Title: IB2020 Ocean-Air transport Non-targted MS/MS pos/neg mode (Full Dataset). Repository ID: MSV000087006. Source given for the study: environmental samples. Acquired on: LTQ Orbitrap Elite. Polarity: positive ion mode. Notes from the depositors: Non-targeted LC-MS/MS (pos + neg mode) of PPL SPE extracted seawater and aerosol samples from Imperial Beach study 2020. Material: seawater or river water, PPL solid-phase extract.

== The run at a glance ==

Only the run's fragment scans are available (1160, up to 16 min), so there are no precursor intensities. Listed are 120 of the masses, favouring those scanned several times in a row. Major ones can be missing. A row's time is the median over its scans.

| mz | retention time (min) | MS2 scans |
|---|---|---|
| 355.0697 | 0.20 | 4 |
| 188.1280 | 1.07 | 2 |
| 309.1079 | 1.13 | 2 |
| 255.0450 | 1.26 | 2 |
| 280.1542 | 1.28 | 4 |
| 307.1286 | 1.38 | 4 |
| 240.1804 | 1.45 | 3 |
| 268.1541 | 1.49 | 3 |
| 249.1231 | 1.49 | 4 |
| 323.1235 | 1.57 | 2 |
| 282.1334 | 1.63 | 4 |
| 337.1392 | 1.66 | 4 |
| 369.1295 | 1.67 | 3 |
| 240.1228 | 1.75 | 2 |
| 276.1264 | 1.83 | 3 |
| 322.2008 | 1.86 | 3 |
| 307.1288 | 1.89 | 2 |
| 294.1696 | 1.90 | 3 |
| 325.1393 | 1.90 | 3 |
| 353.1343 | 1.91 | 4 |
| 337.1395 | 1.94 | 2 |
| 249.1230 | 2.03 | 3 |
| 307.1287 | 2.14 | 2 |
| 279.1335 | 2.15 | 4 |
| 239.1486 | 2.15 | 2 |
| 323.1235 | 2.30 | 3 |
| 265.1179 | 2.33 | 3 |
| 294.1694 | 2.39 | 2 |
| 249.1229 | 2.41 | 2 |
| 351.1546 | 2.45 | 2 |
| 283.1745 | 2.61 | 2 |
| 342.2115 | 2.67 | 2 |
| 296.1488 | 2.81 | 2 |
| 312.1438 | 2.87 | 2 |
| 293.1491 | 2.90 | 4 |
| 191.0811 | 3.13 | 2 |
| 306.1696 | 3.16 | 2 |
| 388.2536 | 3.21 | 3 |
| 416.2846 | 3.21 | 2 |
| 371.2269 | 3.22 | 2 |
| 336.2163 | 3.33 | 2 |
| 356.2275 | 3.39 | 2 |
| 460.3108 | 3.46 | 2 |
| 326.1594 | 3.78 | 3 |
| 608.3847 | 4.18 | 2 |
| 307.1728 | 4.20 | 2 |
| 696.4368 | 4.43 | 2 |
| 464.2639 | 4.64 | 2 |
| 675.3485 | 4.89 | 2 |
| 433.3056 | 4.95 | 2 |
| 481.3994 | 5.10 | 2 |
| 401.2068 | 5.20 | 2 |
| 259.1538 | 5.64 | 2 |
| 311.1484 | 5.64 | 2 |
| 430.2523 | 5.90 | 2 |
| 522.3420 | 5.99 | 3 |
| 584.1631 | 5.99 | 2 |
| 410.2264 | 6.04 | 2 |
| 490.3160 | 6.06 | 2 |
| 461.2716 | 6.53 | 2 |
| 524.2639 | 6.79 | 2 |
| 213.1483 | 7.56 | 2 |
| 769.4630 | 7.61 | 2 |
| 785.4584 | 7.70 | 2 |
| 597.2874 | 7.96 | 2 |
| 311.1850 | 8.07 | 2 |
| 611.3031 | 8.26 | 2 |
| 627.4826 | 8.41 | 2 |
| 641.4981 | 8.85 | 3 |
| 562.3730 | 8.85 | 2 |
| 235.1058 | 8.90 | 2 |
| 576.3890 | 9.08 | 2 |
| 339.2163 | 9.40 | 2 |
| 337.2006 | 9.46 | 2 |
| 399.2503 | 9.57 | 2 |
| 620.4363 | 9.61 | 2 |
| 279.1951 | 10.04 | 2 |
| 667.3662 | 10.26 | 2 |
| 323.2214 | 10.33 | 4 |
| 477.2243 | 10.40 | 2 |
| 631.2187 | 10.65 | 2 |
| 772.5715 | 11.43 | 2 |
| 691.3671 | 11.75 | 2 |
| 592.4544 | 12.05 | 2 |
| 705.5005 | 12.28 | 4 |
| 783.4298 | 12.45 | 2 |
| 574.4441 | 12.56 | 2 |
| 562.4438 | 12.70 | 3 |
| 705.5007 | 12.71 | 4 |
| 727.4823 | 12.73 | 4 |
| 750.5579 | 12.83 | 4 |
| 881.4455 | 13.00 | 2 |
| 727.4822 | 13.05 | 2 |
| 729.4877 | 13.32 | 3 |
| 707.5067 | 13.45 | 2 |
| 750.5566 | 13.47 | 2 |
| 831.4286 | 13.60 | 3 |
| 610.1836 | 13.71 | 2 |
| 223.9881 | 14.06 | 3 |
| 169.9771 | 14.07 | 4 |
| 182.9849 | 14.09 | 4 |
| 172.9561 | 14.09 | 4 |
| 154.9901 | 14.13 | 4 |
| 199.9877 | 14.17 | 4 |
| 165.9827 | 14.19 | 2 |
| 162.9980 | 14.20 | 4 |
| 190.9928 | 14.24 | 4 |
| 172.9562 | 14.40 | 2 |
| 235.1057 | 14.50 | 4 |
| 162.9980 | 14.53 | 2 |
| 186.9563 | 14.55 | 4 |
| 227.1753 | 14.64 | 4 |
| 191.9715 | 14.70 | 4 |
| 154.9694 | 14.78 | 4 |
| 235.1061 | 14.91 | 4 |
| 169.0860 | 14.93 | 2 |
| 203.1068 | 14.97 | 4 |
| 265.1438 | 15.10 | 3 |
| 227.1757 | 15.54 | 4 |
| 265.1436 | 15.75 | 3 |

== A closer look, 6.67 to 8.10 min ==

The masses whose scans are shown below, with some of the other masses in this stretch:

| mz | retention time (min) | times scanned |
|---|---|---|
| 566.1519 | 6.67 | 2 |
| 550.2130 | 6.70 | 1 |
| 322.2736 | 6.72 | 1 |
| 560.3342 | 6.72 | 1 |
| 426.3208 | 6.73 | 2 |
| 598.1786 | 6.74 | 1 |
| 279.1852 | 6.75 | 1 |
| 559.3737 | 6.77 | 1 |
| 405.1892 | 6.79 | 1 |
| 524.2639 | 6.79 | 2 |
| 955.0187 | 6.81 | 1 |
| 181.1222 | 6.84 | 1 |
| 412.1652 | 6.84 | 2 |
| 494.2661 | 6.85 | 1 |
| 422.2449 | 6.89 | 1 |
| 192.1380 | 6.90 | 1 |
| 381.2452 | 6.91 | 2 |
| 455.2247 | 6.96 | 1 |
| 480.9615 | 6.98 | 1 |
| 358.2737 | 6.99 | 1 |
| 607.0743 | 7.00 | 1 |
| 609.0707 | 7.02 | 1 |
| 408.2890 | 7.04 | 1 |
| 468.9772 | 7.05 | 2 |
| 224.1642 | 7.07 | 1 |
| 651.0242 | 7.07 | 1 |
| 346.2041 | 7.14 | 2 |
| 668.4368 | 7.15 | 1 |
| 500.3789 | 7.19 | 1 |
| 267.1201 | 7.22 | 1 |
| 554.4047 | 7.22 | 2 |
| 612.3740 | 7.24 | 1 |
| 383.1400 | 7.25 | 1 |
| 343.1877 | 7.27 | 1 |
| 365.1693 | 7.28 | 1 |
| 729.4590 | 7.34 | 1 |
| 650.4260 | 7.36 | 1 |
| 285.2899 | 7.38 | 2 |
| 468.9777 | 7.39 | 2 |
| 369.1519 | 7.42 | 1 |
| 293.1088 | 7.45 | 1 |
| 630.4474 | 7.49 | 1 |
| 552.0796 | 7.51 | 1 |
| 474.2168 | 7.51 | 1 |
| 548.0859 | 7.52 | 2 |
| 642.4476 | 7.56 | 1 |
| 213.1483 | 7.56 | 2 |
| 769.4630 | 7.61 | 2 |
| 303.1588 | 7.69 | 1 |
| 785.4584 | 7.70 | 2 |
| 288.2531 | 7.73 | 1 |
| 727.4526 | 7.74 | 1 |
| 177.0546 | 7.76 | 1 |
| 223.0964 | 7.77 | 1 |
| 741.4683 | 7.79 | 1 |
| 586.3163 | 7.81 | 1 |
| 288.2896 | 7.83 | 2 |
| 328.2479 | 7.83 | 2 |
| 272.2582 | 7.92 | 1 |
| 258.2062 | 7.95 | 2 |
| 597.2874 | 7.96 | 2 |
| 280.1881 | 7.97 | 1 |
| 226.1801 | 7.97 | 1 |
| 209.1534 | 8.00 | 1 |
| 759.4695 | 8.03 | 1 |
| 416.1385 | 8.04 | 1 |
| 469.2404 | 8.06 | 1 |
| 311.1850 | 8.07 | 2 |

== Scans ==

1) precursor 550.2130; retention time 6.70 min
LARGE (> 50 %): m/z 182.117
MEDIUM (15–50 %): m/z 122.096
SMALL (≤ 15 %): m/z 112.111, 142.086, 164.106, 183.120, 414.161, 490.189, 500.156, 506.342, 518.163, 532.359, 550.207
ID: Low-mass fragments fit 164.106 C10H14NO+, 142.086 C7H12NO2+, 122.096 C8H12N+.

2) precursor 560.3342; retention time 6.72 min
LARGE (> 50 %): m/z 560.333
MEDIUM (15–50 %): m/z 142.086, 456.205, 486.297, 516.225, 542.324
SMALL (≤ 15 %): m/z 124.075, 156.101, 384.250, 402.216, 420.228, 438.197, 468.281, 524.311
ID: Tentative composition C28H51NO8P+. The call may need more than this one scan.

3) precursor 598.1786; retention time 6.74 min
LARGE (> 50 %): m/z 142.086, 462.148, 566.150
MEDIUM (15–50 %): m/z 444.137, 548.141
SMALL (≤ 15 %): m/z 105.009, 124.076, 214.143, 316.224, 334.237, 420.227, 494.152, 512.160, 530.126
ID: Mass differences fit CH4O to 566.150. Low-mass fragments fit 142.086 C7H12NO2+, 124.076 C7H10NO+.

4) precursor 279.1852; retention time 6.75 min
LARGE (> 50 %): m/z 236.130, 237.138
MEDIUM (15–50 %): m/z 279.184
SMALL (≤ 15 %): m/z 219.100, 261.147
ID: C19H23N2+; most likely C19H22N2 as [M+H]+. No structure assigned. Estimated probability 0.89.
Peaks: 279.184 C19H23N2+ precursor; 237.138 C16H17N2+; 236.130 C16H16N2+•
Structure candidates for C19H22N2 [M+H]+, most likely first: CCN(c1ccc(-c2cc3ccccc3[nH]2)cc1)C(C)C (in silico) (0.10); none of these (0.90)

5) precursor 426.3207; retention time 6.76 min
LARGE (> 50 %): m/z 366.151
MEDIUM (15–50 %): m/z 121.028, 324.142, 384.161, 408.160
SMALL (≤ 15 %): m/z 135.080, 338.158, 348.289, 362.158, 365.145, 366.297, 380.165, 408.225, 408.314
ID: Ion formula C24H44NO5+; adduct and structure open. This scan alone may not settle the call. Some main peaks are unassigned, so the spectrum may be mixed.

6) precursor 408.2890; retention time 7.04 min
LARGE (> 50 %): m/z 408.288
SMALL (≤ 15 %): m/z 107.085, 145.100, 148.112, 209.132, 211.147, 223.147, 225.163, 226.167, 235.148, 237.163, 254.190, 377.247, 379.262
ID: Ion formula C27H38NO2+; adduct and structure open. Estimated probability 0.98.
Peaks: 408.288 C27H38NO2+ precursor; 379.262 C26H35O2+; 377.247 C26H33O2+; 254.190 C18H24N+; 237.163 C18H21+; 235.148 C18H19+; 225.163 C17H21+; 223.147 C17H19+; 211.147 C16H19+; 209.132 C16H17+; 148.112 C10H14N+; 145.100 C11H13+; 107.085 C8H11+

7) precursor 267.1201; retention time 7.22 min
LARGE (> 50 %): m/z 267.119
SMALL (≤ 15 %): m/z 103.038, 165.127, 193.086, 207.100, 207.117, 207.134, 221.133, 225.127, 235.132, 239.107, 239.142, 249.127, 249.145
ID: Low-mass fragments fit 165.127 C11H17O+, 103.038 C4H7O3+.

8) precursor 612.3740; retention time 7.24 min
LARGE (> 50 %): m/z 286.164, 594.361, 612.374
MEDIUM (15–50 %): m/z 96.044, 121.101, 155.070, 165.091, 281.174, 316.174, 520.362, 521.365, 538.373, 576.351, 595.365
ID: Tentative composition C32H54NO10+. Estimated probability 0.86.
Peaks: 612.374 C32H54NO10+ precursor; 594.361 C32H52NO9+; 576.351 C32H50NO8+; 538.373 C30H52NO7+; 520.362 C30H50NO6+; 316.174 C15H26NO6+; 286.164 C14H24NO5+; 281.174 C16H25O4+; 165.091 C10H13O2+; 155.070 C8H11O3+; 121.101 C9H13+; 96.044 C5H6NO+

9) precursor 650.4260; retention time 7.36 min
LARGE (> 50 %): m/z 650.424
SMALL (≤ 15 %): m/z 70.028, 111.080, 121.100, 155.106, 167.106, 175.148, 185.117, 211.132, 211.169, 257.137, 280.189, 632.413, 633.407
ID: Tentative composition C36H60NO9+. Estimated probability 0.61.
Peaks: 650.424 C36H60NO9+ precursor; 632.413 C36H58NO8+; 280.189 C16H26NO3+; 257.137 C13H21O5+; 211.169 C13H23O2+; 211.132 C12H19O3+; 185.117 C10H17O3+; 175.148 C13H19+; 167.106 C10H15O2+; 155.106 C9H15O2+; 121.100 C9H13+; 111.080 C7H11O+; 70.028 C3H4NO+

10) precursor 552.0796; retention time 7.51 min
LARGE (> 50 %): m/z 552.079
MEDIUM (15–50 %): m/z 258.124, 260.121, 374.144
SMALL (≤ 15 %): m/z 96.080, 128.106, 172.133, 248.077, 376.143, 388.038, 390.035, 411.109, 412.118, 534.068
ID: Mass differences fit H2O to 534.068. Low-mass fragments fit 172.133 C9H18NO2+, 128.106 C7H14NO+, 96.080 C6H10N+.

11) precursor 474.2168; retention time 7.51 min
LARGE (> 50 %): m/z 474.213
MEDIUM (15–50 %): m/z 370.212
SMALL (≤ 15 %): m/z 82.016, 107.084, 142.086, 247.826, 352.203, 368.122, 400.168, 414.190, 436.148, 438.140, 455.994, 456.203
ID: Mass differences fit H2O to 456.203. Low-mass fragments fit 142.086 C7H12NO2+.

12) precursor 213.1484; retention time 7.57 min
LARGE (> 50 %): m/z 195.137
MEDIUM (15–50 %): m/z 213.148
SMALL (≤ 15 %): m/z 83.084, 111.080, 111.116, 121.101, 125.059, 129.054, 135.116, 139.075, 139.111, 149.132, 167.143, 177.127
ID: C12H21O3+; most likely C12H20O3 as [M+H]+. No structure assigned. This scan alone may not settle the call. Estimated probability 0.81.
Peaks: 213.148 C12H21O3+ precursor; 195.137 C12H19O2+; 177.127 C12H17O+; 167.143 C11H19O+; 149.132 C11H17+; 139.111 C9H15O+; 139.075 C8H11O2+; 129.054 C6H9O3+; 125.059 C7H9O2+; 121.101 C9H13+

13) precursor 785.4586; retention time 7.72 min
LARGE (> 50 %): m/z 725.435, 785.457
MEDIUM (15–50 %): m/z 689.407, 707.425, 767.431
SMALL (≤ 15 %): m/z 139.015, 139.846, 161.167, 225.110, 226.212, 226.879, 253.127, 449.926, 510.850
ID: Tentative composition C46H66NaO9+. Estimated probability 0.64.
Peaks: 785.457 C46H66NaO9+ precursor; 725.435 C44H62NaO7+; 253.127 C10H21O7+

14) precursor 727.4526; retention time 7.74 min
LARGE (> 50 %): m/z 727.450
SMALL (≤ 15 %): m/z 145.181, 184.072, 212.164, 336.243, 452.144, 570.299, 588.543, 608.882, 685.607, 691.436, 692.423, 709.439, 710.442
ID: C41H63N2O9+; most likely C41H62N2O9 as [M+H]+. No structure assigned. This scan alone may not settle the call. Estimated probability 0.75.
Peaks: 727.450 C41H63N2O9+ precursor; 709.439 C41H61N2O8+; 212.164 C12H22NO2+

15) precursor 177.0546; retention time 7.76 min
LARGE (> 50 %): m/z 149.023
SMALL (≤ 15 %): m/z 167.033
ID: Ion formula C10H9O3+; adduct and structure open. Estimated probability 0.97.
Peaks: 149.023 C8H5O3+
Structure candidates, most likely first: Monoethyl phthalate, CCOC(=O)c1ccccc1C(=O)O as [M+H-H2O]+ (0.29); 3,4-dihydro-2-benzoxepine-1,5-dione, O=C1CCOC(=O)c2ccccc21 as [M+H]+ (0.07); none of these (0.64)

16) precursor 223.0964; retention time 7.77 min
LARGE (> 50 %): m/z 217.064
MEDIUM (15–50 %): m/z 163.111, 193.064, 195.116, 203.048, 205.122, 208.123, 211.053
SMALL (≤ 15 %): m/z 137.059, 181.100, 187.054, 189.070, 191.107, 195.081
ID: Ion formula C12H15O4+; adduct and structure open. This scan alone may not settle the call.

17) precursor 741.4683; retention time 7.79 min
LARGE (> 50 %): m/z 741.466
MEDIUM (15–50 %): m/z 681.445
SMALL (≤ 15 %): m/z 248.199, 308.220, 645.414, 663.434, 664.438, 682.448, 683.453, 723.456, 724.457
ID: Tentative composition C45H66NaO7+. This scan alone may not settle the call. Estimated probability 0.72.
Peaks: 741.466 C45H66NaO7+ precursor; 723.456 C45H64NaO6+; 681.445 C43H62NaO5+; 663.434 C43H60NaO4+

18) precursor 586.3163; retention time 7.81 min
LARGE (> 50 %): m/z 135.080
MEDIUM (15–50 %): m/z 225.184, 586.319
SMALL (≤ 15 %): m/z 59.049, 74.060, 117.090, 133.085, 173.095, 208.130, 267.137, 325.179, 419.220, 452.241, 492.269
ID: Tentative composition C36H44NO6+. Estimated probability 0.84.
Peaks: 586.319 C36H44NO6+ precursor; 452.241 C27H34NO5+; 419.220 C27H31O4+; 267.137 C18H19O2+; 225.184 C14H25O2+; 173.095 C12H13O+; 135.080 C9H11O+; 117.090 C6H13O2+; 74.060 C3H8NO+; 59.049 C3H7O+

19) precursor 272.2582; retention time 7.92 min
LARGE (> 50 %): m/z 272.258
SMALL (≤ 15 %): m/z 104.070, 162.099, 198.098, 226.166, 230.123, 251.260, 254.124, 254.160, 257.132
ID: C16H34NO2+; most likely C16H33NO2 as [M+H]+. No structure assigned.

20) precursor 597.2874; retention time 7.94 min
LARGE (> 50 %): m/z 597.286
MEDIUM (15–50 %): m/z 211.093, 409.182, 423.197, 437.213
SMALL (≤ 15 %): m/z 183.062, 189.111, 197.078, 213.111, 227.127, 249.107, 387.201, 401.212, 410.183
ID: Tentative composition C28H46NaO12+.
Peaks: 597.286 C28H46NaO12+ precursor; 437.213 C21H34NaO8+; 423.197 C20H32NaO8+; 409.182 C19H30NaO8+; 387.201 C19H31O8+; 227.127 C12H19O4+; 213.111 C11H17O4+; 211.093 C9H16NaO4+; 197.078 C8H14NaO4+; 183.062 C7H12NaO4+

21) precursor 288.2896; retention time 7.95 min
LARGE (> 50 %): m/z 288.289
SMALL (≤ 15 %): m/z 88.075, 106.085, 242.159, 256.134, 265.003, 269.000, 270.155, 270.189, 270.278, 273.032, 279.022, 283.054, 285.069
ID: Ion formula C17H38NO2+; adduct and structure open.

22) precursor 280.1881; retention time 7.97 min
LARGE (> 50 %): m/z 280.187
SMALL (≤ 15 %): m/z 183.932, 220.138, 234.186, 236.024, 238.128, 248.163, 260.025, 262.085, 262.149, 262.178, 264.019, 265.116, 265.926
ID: Ion formula C14H27NNaO3+; adduct and structure open. Another ion of the same compound would help confirm this.

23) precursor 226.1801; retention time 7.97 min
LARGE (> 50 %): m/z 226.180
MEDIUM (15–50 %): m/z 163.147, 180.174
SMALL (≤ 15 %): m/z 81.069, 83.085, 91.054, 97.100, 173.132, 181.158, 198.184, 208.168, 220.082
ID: Ion formula C13H24NO2+; adduct and structure open. This scan alone may not settle the call. Estimated probability 0.95.
Peaks: 226.180 C13H24NO2+ precursor; 208.168 C13H22NO+; 198.184 C12H24NO+; 181.158 C12H21O+; 180.174 C12H22N+; 173.132 C13H17+; 163.147 C12H19+; 97.100 C7H13+; 91.054 C7H7+; 83.085 C6H11+; 81.069 C6H9+

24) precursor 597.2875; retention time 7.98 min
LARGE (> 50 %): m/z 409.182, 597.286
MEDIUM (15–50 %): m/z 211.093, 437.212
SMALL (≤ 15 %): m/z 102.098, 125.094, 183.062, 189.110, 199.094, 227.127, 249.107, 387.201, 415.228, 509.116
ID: Tentative composition C28H46NaO12+.
Peaks: 597.286 C28H46NaO12+ precursor; 437.212 C21H34NaO8+; 409.182 C19H30NaO8+; 227.127 C12H19O4+; 211.093 C9H16NaO4+; 183.062 C7H12NaO4+

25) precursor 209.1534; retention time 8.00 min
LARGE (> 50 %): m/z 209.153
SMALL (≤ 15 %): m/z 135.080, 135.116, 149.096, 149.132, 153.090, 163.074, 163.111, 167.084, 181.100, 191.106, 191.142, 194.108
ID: C13H21O2+; most likely C13H20O2 as [M+H]+. No structure assigned. Estimated probability 0.85.
Peaks: 209.153 C13H21O2+ precursor; 191.142 C13H19O+; 163.111 C11H15O+; 153.090 C9H13O2+; 149.132 C11H17+; 149.096 C10H13O+; 135.116 C10H15+; 135.080 C9H11O+

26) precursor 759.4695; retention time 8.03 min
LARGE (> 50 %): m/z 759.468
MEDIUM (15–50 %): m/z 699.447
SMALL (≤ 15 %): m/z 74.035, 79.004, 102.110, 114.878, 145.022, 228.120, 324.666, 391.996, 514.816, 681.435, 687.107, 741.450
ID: Tentative composition C42H65N2O10+. The selected precursor is its M+2 isotope peak.

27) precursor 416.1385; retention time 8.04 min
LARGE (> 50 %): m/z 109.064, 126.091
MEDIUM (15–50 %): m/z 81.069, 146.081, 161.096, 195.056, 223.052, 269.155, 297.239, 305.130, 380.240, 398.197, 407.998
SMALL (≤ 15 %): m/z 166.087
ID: Low-mass fragments fit 146.081 C6H12NO3+, 126.091 C7H12NO+, 109.064 C7H9O+, 81.069 C6H9+.

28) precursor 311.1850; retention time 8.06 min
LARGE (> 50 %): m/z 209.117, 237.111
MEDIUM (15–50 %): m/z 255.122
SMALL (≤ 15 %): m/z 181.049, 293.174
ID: C17H27O5+; most likely C17H26O5 as [M+H]+. No structure assigned. Estimated probability 0.83.
Peaks: 255.122 C13H19O5+; 237.111 C13H17O4+; 209.117 C12H17O3+

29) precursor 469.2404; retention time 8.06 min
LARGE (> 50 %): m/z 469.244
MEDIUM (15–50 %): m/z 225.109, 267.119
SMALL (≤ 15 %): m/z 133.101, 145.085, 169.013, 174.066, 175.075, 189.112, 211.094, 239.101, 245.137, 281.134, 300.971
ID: Low-mass fragments fit 145.085 C7H13O3+, 133.101 C10H13+.

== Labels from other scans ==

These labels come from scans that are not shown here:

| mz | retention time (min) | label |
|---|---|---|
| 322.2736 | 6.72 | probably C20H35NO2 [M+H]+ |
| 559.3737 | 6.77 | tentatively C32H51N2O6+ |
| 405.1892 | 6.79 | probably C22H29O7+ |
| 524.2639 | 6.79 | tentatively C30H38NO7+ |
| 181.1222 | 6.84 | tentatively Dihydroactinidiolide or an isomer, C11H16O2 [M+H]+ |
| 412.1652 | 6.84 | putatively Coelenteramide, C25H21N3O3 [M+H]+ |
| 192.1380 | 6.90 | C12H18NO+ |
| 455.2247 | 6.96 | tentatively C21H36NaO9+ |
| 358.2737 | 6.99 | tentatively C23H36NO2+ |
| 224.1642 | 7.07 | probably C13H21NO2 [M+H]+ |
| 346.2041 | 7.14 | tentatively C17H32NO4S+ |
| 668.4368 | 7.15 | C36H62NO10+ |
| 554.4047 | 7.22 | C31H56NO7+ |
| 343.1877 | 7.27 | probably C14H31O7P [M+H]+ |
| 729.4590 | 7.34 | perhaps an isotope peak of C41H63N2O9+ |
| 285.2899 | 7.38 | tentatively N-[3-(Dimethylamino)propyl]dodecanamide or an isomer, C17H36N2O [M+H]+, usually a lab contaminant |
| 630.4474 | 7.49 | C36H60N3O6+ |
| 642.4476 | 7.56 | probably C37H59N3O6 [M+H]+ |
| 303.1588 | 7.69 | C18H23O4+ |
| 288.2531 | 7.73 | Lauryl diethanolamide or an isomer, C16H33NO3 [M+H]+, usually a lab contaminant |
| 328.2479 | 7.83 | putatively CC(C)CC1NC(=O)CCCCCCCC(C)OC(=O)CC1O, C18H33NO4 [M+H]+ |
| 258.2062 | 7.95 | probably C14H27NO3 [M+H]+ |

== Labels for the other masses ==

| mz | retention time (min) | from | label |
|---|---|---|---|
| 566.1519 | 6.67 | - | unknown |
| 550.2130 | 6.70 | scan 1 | unknown |
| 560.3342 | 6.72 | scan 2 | tentatively C28H51NO8P+ |
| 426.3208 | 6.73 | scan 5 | probably C24H44NO5+ (the spectrum may be mixed) |
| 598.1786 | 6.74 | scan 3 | unknown |
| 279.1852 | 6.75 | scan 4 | probably C19H22N2 [M+H]+ |
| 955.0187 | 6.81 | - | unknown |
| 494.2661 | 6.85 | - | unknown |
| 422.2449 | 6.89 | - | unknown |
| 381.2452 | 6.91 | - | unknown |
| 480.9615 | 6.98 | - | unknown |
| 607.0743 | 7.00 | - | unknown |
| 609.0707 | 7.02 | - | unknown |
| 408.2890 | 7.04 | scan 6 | C27H38NO2+ |
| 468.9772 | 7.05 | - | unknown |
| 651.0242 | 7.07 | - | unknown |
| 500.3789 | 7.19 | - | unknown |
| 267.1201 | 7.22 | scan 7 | unknown |
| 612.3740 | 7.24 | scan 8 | tentatively C32H54NO10+ |
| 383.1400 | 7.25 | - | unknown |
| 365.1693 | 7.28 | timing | probably [M+Na]+ of the molecule that gives 343.1877 (C14H31O7P) |
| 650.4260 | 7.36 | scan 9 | tentatively C36H60NO9+ |
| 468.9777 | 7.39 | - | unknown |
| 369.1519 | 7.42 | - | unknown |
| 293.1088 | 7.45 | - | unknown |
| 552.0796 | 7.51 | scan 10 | unknown |
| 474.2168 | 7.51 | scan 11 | unknown |
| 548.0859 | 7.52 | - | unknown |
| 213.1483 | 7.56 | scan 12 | probably C12H20O3 [M+H]+ |
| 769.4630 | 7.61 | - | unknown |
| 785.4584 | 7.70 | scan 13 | tentatively C46H66NaO9+ |
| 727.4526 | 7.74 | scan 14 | probably C41H62N2O9 [M+H]+ |
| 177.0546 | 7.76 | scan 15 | C10H9O3+ |
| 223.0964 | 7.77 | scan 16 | probably C12H15O4+ |
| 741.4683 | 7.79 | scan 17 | tentatively C45H66NaO7+ |
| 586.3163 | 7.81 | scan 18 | tentatively C36H44NO6+ |
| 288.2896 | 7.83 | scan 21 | probably C17H38NO2+ |
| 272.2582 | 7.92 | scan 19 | probably C16H33NO2 [M+H]+ |
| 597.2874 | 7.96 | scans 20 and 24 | tentatively C28H46NaO12+ |
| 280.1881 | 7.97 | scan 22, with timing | probably [M+Na]+ of the molecule that gives 258.2062 (C14H27NO3) |
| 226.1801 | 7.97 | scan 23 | probably C13H24NO2+ |
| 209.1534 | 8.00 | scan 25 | probably C13H20O2 [M+H]+ |
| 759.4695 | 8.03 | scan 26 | perhaps an isotope peak of C42H65N2O10+ |
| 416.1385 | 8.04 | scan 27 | unknown |
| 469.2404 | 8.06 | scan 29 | unknown |
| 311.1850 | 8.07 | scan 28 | probably C17H26O5 [M+H]+ |

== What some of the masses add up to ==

- At 7.27 min, 2 masses probably come from one molecule, C14H31O7P: 343.1877 [M+H]+ and 365.1693 [M+Na]+.
- At 7.95 min, 2 masses probably come from one molecule, C14H27NO3: 258.2062 [M+H]+ and 280.1881 [M+Na]+.